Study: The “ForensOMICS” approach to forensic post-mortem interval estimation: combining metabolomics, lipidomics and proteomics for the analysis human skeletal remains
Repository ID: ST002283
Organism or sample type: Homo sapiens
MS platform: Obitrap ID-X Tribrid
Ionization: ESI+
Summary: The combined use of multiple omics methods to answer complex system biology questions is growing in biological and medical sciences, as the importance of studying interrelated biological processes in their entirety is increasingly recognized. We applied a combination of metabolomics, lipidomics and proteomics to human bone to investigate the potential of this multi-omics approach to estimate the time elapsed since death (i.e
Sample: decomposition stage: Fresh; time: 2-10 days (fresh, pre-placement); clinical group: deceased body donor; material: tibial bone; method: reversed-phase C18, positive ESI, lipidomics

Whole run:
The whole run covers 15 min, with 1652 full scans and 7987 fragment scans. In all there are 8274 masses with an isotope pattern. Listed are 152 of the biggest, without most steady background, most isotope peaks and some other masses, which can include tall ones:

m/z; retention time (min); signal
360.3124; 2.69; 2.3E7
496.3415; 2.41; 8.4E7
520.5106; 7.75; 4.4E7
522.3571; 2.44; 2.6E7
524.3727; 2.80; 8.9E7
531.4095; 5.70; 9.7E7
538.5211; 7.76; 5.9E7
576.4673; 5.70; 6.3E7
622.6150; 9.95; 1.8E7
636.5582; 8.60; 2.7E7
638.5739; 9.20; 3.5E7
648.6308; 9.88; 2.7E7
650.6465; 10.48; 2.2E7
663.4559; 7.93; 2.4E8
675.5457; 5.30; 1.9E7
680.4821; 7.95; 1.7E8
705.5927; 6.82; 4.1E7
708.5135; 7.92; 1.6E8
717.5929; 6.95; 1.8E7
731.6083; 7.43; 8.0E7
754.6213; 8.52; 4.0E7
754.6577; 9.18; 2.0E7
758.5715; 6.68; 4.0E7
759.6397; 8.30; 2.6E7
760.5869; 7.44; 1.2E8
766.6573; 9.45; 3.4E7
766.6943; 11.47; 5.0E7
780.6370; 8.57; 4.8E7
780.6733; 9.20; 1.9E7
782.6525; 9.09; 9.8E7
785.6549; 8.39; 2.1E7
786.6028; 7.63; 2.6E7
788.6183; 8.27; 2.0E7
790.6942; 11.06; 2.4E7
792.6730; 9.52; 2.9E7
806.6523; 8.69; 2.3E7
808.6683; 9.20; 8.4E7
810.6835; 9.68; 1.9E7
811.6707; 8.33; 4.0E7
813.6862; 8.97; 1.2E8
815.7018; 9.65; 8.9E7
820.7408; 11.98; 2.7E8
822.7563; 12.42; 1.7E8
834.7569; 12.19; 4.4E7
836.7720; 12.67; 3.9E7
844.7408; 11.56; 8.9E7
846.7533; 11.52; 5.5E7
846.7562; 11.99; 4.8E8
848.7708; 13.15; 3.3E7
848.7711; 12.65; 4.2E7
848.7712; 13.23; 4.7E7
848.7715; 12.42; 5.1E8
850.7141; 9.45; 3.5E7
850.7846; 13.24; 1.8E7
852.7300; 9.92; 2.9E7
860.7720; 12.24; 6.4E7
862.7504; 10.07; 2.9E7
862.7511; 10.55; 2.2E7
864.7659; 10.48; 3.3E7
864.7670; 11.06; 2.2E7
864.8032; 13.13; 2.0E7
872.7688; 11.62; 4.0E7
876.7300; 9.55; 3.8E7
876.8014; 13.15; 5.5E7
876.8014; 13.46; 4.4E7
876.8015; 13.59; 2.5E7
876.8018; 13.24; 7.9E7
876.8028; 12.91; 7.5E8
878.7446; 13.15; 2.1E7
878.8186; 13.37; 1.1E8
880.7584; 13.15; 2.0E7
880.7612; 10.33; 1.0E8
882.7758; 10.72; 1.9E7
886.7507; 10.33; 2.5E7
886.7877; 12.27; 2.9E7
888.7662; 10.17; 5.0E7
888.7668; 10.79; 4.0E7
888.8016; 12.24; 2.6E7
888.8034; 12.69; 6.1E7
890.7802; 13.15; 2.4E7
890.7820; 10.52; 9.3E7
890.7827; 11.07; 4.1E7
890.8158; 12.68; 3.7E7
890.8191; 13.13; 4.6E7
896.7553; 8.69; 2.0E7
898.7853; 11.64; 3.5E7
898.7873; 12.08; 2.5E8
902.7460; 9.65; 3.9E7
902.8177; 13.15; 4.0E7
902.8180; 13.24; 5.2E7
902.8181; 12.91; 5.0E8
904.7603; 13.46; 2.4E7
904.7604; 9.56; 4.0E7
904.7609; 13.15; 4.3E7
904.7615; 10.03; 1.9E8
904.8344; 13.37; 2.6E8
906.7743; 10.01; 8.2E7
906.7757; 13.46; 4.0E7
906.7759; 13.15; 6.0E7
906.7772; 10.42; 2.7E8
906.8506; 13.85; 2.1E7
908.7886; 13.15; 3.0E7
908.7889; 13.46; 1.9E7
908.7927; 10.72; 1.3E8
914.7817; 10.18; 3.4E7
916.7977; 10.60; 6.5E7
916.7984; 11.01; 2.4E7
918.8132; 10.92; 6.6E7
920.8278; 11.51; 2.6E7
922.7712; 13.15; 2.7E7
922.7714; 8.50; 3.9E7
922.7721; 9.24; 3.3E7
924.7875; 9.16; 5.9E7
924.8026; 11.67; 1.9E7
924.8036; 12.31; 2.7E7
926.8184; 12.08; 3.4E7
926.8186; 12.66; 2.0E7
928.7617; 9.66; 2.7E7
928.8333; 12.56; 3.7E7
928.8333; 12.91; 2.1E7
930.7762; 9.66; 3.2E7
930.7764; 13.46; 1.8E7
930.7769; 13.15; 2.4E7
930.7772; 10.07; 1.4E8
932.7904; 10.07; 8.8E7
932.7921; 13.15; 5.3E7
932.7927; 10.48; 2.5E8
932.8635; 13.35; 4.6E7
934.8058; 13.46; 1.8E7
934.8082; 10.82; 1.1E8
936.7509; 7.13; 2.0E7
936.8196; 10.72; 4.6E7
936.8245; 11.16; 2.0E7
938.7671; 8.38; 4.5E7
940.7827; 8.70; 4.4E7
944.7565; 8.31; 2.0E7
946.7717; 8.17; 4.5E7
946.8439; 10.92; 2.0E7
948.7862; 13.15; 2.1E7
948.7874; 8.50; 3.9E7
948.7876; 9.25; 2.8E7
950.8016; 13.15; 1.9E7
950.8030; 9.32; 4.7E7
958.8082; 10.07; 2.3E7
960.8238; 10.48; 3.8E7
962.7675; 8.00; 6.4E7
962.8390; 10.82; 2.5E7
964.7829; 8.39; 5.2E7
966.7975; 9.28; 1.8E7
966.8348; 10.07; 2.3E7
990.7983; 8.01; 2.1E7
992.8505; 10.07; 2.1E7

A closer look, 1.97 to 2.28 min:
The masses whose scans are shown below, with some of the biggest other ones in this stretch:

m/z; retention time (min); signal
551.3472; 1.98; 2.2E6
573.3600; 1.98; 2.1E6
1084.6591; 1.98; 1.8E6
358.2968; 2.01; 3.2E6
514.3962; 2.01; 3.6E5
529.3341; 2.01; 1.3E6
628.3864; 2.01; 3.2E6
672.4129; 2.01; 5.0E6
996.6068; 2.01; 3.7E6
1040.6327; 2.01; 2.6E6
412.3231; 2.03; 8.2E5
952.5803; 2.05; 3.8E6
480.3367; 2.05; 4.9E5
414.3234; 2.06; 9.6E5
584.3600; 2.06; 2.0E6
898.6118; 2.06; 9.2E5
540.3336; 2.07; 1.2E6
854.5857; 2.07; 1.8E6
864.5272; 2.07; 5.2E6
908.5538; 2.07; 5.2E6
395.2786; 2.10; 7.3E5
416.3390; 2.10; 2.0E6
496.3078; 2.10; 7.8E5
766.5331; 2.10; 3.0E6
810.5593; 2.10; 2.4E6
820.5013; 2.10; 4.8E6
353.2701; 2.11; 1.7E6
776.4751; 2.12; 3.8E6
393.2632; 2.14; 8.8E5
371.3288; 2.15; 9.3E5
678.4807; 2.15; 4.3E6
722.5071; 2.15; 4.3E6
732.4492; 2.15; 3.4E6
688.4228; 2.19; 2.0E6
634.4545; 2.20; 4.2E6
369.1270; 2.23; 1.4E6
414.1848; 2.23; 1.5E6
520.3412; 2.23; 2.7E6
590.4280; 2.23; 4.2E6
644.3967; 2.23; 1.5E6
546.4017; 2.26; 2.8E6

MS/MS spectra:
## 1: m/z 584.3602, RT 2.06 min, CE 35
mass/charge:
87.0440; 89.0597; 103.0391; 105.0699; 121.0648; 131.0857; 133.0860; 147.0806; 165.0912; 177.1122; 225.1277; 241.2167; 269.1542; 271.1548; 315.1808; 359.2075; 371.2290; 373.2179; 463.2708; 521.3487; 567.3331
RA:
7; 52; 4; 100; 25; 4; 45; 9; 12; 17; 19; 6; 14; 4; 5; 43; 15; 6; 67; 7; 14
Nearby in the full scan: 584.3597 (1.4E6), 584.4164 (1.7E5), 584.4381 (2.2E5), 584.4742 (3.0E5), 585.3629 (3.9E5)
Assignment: Level 4: C34H50NO7+.
Annotated peaks: 567.3331 C34H47O7+ (NH3 lost) | 463.2708 C26H39O7+ | 371.2290 C19H33NO6+• | 359.2075 C18H31O7+ | 315.1808 C16H27O6+ | 271.1548 C14H23O5+ | 269.1542 C18H21O2+ | 241.2167 C15H29O2+ | 225.1277 C16H17O+ | 165.0912 C10H13O2+ | 147.0806 C10H11O+ | 131.0857 C10H11+ | 121.0648 C8H9O+ | 105.0699 C8H9+ | 103.0391 C4H7O3+ | 87.0440 C4H7O2+

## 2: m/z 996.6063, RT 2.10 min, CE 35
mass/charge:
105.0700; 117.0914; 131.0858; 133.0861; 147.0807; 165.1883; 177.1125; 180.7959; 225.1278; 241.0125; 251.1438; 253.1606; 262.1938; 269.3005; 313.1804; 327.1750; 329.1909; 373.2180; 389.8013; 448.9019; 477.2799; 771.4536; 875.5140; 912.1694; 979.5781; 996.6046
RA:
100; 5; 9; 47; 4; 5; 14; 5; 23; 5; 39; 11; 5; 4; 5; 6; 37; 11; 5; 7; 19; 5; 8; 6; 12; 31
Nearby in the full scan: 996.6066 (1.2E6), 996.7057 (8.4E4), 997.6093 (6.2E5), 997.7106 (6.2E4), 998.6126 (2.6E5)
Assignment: Precursor loses NH3 to 979.5781. Small ions: 133.0861 C6H13O3+, 131.0858 C10H11+, 117.0914 C6H13O2+, 105.0700 C8H9+.

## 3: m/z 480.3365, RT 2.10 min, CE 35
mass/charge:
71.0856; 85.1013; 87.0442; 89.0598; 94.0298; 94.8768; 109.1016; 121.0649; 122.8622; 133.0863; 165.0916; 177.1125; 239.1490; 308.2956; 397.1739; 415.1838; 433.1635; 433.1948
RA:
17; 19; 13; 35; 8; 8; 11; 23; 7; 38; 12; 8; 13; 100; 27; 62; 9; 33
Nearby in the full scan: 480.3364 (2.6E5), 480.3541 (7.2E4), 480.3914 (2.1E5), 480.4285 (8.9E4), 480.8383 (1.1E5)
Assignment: Small ions: 165.0916 C10H13O2+, 133.0863 C6H13O3+, 121.0649 C8H9O+, 109.1016 C8H13+, 89.0598 C4H9O2+, 87.0442 C4H7O2+, 85.1013 C6H13+, 71.0856 C5H11+. The spectrum may be mixed.

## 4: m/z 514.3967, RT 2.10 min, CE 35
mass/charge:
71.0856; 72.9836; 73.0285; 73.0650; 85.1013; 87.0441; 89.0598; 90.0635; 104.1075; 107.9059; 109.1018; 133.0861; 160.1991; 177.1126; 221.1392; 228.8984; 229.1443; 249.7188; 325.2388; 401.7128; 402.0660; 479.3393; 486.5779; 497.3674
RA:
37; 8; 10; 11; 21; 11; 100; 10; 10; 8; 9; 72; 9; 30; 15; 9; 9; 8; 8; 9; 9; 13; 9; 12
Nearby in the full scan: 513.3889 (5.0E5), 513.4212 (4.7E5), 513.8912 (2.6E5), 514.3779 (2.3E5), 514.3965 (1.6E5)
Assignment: Tentatively CCCCCCCCCOCCOCCOCCOCCOCCOCCOCCOCCO (C25H52O9, [M+NH4]+). Confidence 0.58. Likely class: Organooxygen compounds. A better scan would help confirm this. The spectrum may be mixed.
Structure candidates for C25H52O9 [M+NH4]+, most likely first: 58% CCCCCCCCCOCCOCCOCCOCCOCCOCCOCCOCCO | 42% none of these
Annotated peaks: 497.3674 C25H53O9+ (NH3 lost) | 229.1443 C12H21O4+ | 221.1392 C10H21O5+ | 177.1126 C8H17O4+ | 133.0861 C6H13O3+ | 109.1018 C8H13+ | 89.0598 C4H9O2+ | 87.0441 C4H7O2+ | 85.1013 C6H13+ | 73.0650 C4H9O+ | 73.0285 C3H5O2+ | 71.0856 C5H11+

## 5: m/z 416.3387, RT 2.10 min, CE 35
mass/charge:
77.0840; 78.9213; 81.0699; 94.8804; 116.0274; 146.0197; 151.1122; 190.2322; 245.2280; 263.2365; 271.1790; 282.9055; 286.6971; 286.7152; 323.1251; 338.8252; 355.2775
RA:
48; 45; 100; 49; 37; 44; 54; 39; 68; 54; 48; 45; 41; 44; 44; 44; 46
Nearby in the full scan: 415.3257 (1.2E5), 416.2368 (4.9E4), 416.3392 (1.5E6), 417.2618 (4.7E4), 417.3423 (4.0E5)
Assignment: Ion formula probably C23H46NO5+. A better scan would help confirm this. Some main peaks are unassigned, so the spectrum may be mixed.

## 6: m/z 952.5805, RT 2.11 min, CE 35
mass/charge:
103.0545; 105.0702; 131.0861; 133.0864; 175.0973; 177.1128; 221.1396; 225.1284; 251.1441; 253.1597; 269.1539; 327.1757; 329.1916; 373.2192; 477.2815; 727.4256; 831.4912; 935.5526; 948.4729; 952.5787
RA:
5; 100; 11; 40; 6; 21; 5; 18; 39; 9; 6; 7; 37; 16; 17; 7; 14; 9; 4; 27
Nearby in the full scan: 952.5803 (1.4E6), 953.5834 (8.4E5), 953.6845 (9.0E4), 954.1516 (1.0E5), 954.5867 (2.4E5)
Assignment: Small ions: 133.0864 C6H13O3+, 131.0861 C10H11+, 105.0702 C8H9+, 103.0545 C8H7+.

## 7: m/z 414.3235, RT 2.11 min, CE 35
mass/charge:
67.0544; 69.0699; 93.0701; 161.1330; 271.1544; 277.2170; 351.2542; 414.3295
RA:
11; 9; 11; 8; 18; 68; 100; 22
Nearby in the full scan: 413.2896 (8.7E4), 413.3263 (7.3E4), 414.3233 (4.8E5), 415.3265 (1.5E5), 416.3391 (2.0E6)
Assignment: Ion formula probably C23H44NO5+. A better scan would help confirm this. Confidence 0.82.
Annotated peaks: 351.2542 C21H35O4+ | 271.1544 C14H23O5+ | 161.1330 C12H17+ | 93.0701 C7H9+ | 69.0699 C5H9+ | 67.0544 C5H7+

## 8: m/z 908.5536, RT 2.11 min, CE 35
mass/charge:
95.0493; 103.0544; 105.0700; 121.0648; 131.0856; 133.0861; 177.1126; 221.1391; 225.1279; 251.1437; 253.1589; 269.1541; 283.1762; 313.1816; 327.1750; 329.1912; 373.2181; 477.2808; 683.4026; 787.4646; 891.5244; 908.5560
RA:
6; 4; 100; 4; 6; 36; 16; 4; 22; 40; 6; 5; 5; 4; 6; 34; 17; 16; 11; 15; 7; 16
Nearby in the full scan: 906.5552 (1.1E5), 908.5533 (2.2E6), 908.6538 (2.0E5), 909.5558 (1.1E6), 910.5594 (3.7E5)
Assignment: Small ions: 133.0861 C6H13O3+, 131.0856 C10H11+, 105.0700 C8H9+, 95.0493 C6H7O+.

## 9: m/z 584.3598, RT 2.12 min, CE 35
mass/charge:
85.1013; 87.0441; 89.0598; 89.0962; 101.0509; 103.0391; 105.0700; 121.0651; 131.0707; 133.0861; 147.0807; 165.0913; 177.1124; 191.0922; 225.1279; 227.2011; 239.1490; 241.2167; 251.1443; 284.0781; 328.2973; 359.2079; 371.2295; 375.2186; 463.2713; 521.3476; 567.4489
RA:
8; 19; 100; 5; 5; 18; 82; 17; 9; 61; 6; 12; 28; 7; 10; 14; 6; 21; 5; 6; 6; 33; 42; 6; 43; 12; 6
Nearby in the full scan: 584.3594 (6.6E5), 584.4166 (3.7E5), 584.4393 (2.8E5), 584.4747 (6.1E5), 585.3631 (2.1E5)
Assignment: Ranked ion formulas (unconfirmed): C34H50NO7+ 0.82. Assuming C34H50NO7+: fragment formulas: 375.2186 C22H31O5+, 359.2079 C18H31O7+, 251.1443 C18H19O+, 241.2167 C15H29O2+, 239.1490 C10H23O6+, 227.2011 C14H27O2+, 225.1279 C16H17O+, 191.0922 C8H15O5+, 165.0913 C10H13O2+, 147.0807 C10H11O+, 131.0707 C6H11O3+, 121.0651 C8H9O+, 105.0700 C8H9+, 103.0391 C4H7O3+, 89.0962 C5H13O+, 87.0441 C4H7O2+, 85.1013 C6H13+. The spectrum may be mixed.

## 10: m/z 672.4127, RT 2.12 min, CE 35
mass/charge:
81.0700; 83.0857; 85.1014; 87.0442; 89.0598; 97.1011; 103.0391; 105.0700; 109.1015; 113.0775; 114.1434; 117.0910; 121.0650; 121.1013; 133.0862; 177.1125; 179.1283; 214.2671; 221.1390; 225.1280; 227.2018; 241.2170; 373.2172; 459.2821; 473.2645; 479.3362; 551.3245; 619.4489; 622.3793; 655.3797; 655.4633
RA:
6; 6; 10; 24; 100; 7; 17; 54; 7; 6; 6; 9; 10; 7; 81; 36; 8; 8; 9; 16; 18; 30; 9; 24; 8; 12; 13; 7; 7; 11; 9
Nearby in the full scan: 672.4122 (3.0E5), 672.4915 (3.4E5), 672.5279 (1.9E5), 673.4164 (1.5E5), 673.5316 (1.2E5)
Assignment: Ranked ion formulas (unconfirmed): C38H58NO9+ 0.56. Assuming C38H58NO9+: assigned product ions: 479.3362 C28H47O6+, 241.2170 C15H29O2+, 225.1280 C16H17O+, 179.1283 C8H19O4+, 121.0650 C8H9O+, 117.0910 C6H13O2+, 109.1015 C8H13+, 105.0700 C8H9+, 103.0391 C4H7O3+, 97.1011 C7H13+, 87.0442 C4H7O2+, 85.1014 C6H13+, 83.0857 C6H11+, 81.0700 C6H9+. The spectrum may be mixed.

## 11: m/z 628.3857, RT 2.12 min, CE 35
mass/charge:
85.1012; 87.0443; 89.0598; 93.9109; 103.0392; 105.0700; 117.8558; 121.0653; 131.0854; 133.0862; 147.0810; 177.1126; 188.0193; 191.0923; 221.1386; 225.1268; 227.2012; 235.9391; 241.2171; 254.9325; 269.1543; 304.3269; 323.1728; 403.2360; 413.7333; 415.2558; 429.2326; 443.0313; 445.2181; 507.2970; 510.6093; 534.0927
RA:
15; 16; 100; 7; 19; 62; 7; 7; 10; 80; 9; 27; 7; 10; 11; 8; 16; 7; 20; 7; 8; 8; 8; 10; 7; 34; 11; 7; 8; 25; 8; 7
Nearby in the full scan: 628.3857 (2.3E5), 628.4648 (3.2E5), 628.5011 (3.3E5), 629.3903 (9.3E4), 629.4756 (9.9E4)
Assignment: Ion formula probably C36H54NO8+. Confidence 0.78. The spectrum may be mixed.
Annotated peaks: 507.2970 C28H43O8+ | 415.2558 C21H37NO7+• | 269.1543 C18H21O2+ | 241.2171 C15H29O2+ | 227.2012 C14H27O2+ | 225.1268 C16H17O+ | 191.0923 C8H15O5+ | 188.0193 C6H6NO6+ | 147.0810 C10H11O+ | 131.0854 C10H11+ | 121.0653 C8H9O+ | 105.0700 C8H9+ | 103.0392 C4H7O3+ | 87.0443 C4H7O2+ | 85.1012 C6H13+

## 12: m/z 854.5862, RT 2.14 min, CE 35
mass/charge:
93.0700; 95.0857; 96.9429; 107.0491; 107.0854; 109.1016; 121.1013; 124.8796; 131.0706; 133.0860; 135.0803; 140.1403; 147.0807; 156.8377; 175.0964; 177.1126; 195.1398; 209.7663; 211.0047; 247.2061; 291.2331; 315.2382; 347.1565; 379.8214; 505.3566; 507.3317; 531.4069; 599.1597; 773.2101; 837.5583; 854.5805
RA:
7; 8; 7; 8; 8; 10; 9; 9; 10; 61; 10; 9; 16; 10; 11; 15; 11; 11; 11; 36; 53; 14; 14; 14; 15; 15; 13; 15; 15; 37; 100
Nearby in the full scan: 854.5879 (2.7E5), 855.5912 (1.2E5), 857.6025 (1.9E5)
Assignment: Ion formula probably C43H84NO15+. Confidence 0.50.
Annotated peaks: 854.5805 C43H84NO15+ precursor | 837.5583 C43H81O15+ (NH3 lost) | 347.1565 C12H27O11+ | 291.2331 C19H31O2+ | 247.2061 C17H27O+ | 177.1126 C8H17O4+ | 175.0964 C8H15O4+ | 147.0807 C10H11O+ | 135.0803 C9H11O+ | 133.0860 C6H13O3+ | 131.0706 C6H11O3+ | 109.1016 C8H13+ | 107.0854 C8H11+ | 107.0491 C7H7O+ | 95.0857 C7H11+ | 93.0700 C7H9+

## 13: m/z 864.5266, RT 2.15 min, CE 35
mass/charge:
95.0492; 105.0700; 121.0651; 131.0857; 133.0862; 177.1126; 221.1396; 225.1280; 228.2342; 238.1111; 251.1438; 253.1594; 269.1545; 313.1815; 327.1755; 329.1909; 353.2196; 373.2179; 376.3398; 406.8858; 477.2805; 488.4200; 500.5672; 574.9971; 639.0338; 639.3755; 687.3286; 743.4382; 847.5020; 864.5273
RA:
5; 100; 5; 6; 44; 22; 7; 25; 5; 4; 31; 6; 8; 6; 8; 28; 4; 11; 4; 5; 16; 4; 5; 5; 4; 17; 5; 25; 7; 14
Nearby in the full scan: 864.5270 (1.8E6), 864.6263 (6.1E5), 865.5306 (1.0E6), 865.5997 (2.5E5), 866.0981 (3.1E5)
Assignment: Small ions: 133.0862 C6H13O3+, 131.0857 C10H11+, 105.0700 C8H9+.

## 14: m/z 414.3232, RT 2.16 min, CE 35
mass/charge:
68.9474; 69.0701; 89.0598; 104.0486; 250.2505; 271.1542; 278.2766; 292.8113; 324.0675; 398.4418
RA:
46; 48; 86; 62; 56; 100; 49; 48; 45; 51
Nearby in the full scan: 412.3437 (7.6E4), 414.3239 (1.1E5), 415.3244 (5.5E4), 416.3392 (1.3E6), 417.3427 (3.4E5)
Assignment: Ion formula probably C23H44NO5+. A better scan would help confirm this. Confidence 0.82.
Annotated peaks: 271.1542 C14H23O5+ | 104.0486 C7H6N+ | 69.0701 C5H9+

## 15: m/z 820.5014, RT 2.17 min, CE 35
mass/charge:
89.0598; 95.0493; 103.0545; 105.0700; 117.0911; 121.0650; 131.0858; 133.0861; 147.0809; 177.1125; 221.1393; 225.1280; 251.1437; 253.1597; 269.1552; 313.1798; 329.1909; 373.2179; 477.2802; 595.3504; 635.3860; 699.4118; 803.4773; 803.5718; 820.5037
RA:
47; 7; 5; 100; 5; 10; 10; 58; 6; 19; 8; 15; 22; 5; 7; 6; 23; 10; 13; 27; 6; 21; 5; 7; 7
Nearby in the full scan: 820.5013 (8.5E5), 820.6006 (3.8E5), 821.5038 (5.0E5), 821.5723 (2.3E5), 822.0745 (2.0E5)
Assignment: Small ions: 133.0861 C6H13O3+, 131.0858 C10H11+, 121.0650 C8H9O+, 105.0700 C8H9+, 103.0545 C8H7+, 95.0493 C6H7O+, 89.0598 C4H9O2+.

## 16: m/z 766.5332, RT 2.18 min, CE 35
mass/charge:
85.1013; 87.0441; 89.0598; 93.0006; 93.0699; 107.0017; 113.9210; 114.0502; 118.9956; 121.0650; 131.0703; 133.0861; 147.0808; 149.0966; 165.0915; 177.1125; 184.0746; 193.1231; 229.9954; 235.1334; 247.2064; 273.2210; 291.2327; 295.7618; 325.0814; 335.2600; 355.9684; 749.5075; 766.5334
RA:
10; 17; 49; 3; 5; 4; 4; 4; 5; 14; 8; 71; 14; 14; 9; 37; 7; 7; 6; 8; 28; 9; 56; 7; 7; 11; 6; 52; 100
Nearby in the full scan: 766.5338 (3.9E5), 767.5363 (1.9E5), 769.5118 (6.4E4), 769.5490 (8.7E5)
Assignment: Ion formula probably C39H76NO13+. Confidence 0.59.
Structure candidates for C39H72O13 [M+NH4]+, most likely first: 48% CCCCCCCCCc1ccc(OCCOCCOCCOCCOCCOCCOCCOCCOCCOCCOCCOCCO)cc1 | 52% none of these
Annotated peaks: 766.5334 C39H76NO13+ precursor | 749.5075 C39H73O13+ (NH3 lost) | 335.2600 C24H33N+• | 291.2327 C19H31O2+ | 273.2210 C19H29O+ | 247.2064 C17H27O+ | 235.1334 C14H19O3+ | 193.1231 C12H17O2+ | 177.1125 C8H17O4+ | 165.0915 C10H13O2+ | 149.0966 C10H13O+ | 147.0808 C10H11O+ | 133.0861 C6H13O3+ | 131.0703 C6H11O3+ | 121.0650 C8H9O+ | 93.0699 C7H9+ | 89.0598 C4H9O2+ | 87.0441 C4H7O2+ | 85.1013 C6H13+

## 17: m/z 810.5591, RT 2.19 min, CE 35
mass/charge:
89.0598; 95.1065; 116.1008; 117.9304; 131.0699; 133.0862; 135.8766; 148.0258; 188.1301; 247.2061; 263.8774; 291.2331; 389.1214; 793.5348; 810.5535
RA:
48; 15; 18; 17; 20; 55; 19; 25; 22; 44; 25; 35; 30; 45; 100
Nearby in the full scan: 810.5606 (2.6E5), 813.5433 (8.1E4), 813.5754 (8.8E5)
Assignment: Ion C41H80NO14+, likely [M+NH4]+ of C41H76O14; structure open. Confidence 0.78.
Structure candidates for C41H76O14 [M+NH4]+, most likely first: 48% CCCCCCCCCc1ccc(OCCOCCOCCOCCOCCOCCOCCOCCOCCOCCOCCOCCOCCO)cc1 | 52% none of these
Annotated peaks: 810.5535 C41H80NO14+ precursor | 793.5348 C41H77O14+ (NH3 lost) | 291.2331 C19H31O2+ | 247.2061 C17H27O+ | 133.0862 C6H13O3+ | 131.0699 C6H11O3+ | 89.0598 C4H9O2+

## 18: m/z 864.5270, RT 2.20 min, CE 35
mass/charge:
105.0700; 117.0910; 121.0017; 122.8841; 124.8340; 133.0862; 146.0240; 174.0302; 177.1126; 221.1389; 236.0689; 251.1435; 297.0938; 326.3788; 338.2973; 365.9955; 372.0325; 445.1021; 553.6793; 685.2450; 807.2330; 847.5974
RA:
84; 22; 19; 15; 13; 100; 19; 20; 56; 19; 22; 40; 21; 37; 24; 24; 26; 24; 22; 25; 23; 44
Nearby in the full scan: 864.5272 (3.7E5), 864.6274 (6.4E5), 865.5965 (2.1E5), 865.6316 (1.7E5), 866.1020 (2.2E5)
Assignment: Small ions: 133.0862 C6H13O3+, 117.0910 C6H13O2+, 105.0700 C8H9+. The spectrum may be mixed.

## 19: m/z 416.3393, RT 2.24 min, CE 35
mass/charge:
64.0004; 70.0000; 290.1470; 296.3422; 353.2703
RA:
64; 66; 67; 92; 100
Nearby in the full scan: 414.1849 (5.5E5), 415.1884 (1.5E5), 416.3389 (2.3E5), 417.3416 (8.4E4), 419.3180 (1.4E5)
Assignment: Ion formula probably C23H46NO5+. A better scan would help confirm this.

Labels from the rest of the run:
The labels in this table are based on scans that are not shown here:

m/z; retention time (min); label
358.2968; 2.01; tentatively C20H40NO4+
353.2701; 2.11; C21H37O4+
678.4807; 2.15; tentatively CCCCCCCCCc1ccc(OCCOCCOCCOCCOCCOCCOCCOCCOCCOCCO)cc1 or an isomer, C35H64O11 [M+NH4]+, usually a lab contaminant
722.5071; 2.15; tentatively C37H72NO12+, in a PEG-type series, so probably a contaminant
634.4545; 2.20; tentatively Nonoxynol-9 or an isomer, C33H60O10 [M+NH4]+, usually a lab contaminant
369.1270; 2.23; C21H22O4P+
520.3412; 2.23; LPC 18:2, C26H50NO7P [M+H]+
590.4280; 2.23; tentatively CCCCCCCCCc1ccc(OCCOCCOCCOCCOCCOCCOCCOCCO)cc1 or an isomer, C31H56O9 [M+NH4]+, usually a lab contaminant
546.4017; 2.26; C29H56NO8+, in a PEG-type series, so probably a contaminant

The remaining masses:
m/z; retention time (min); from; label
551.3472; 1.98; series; probably a PEG-type polymer or detergent, one of a series with steps of C2H4O
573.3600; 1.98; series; probably a PEG-type polymer or detergent, one of a series with steps of C2H4O
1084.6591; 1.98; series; probably a PEG-type polymer or detergent, one of a series with steps of C2H4O
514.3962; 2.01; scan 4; tentatively CCCCCCCCCOCCOCCOCCOCCOCCOCCOCCOCCO, C25H52O9 [M+NH4]+ (the spectrum may be mixed), usually a lab contaminant
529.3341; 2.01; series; probably a PEG-type polymer or detergent, one of a series with steps of C2H4O
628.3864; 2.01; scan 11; tentatively C36H54NO8+ (the spectrum may be mixed), in a PEG-type series, so probably a contaminant
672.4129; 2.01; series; probably a PEG-type polymer or detergent, one of a series with steps of C2H4O
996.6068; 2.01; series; probably a PEG-type polymer or detergent, one of a series with steps of C2H4O
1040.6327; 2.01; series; probably a PEG-type polymer or detergent, one of a series with steps of C2H4O
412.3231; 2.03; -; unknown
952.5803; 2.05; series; probably a PEG-type polymer or detergent, one of a series with steps of C2H4O
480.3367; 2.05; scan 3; unknown
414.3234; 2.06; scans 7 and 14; tentatively C23H44NO5+
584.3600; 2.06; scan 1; C34H50NO7+, in a PEG-type series, so probably a contaminant
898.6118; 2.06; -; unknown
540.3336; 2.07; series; probably a PEG-type polymer or detergent, one of a series with steps of C2H4O
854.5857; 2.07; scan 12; tentatively C43H84NO15+, in a PEG-type series, so probably a contaminant
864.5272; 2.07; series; probably a PEG-type polymer or detergent, one of a series with steps of C2H4O
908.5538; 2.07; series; probably a PEG-type polymer or detergent, one of a series with steps of C2H4O
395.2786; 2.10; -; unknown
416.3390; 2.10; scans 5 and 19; tentatively C23H46NO5+ (the spectrum may be mixed)
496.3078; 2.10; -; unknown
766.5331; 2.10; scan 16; tentatively C39H76NO13+, in a PEG-type series, so probably a contaminant
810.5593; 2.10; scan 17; probably C41H76O14 [M+NH4]+, in a PEG-type series, so probably a contaminant
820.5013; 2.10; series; probably a PEG-type polymer or detergent, one of a series with steps of C2H4O
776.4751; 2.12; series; probably a PEG-type polymer or detergent, one of a series with steps of C2H4O
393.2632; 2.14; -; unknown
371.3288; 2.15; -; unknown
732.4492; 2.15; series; probably a PEG-type polymer or detergent, one of a series with steps of C2H4O
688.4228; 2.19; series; probably a PEG-type polymer or detergent, one of a series with steps of C2H4O
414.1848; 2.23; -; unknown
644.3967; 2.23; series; probably a PEG-type polymer or detergent, one of a series with steps of C2H4O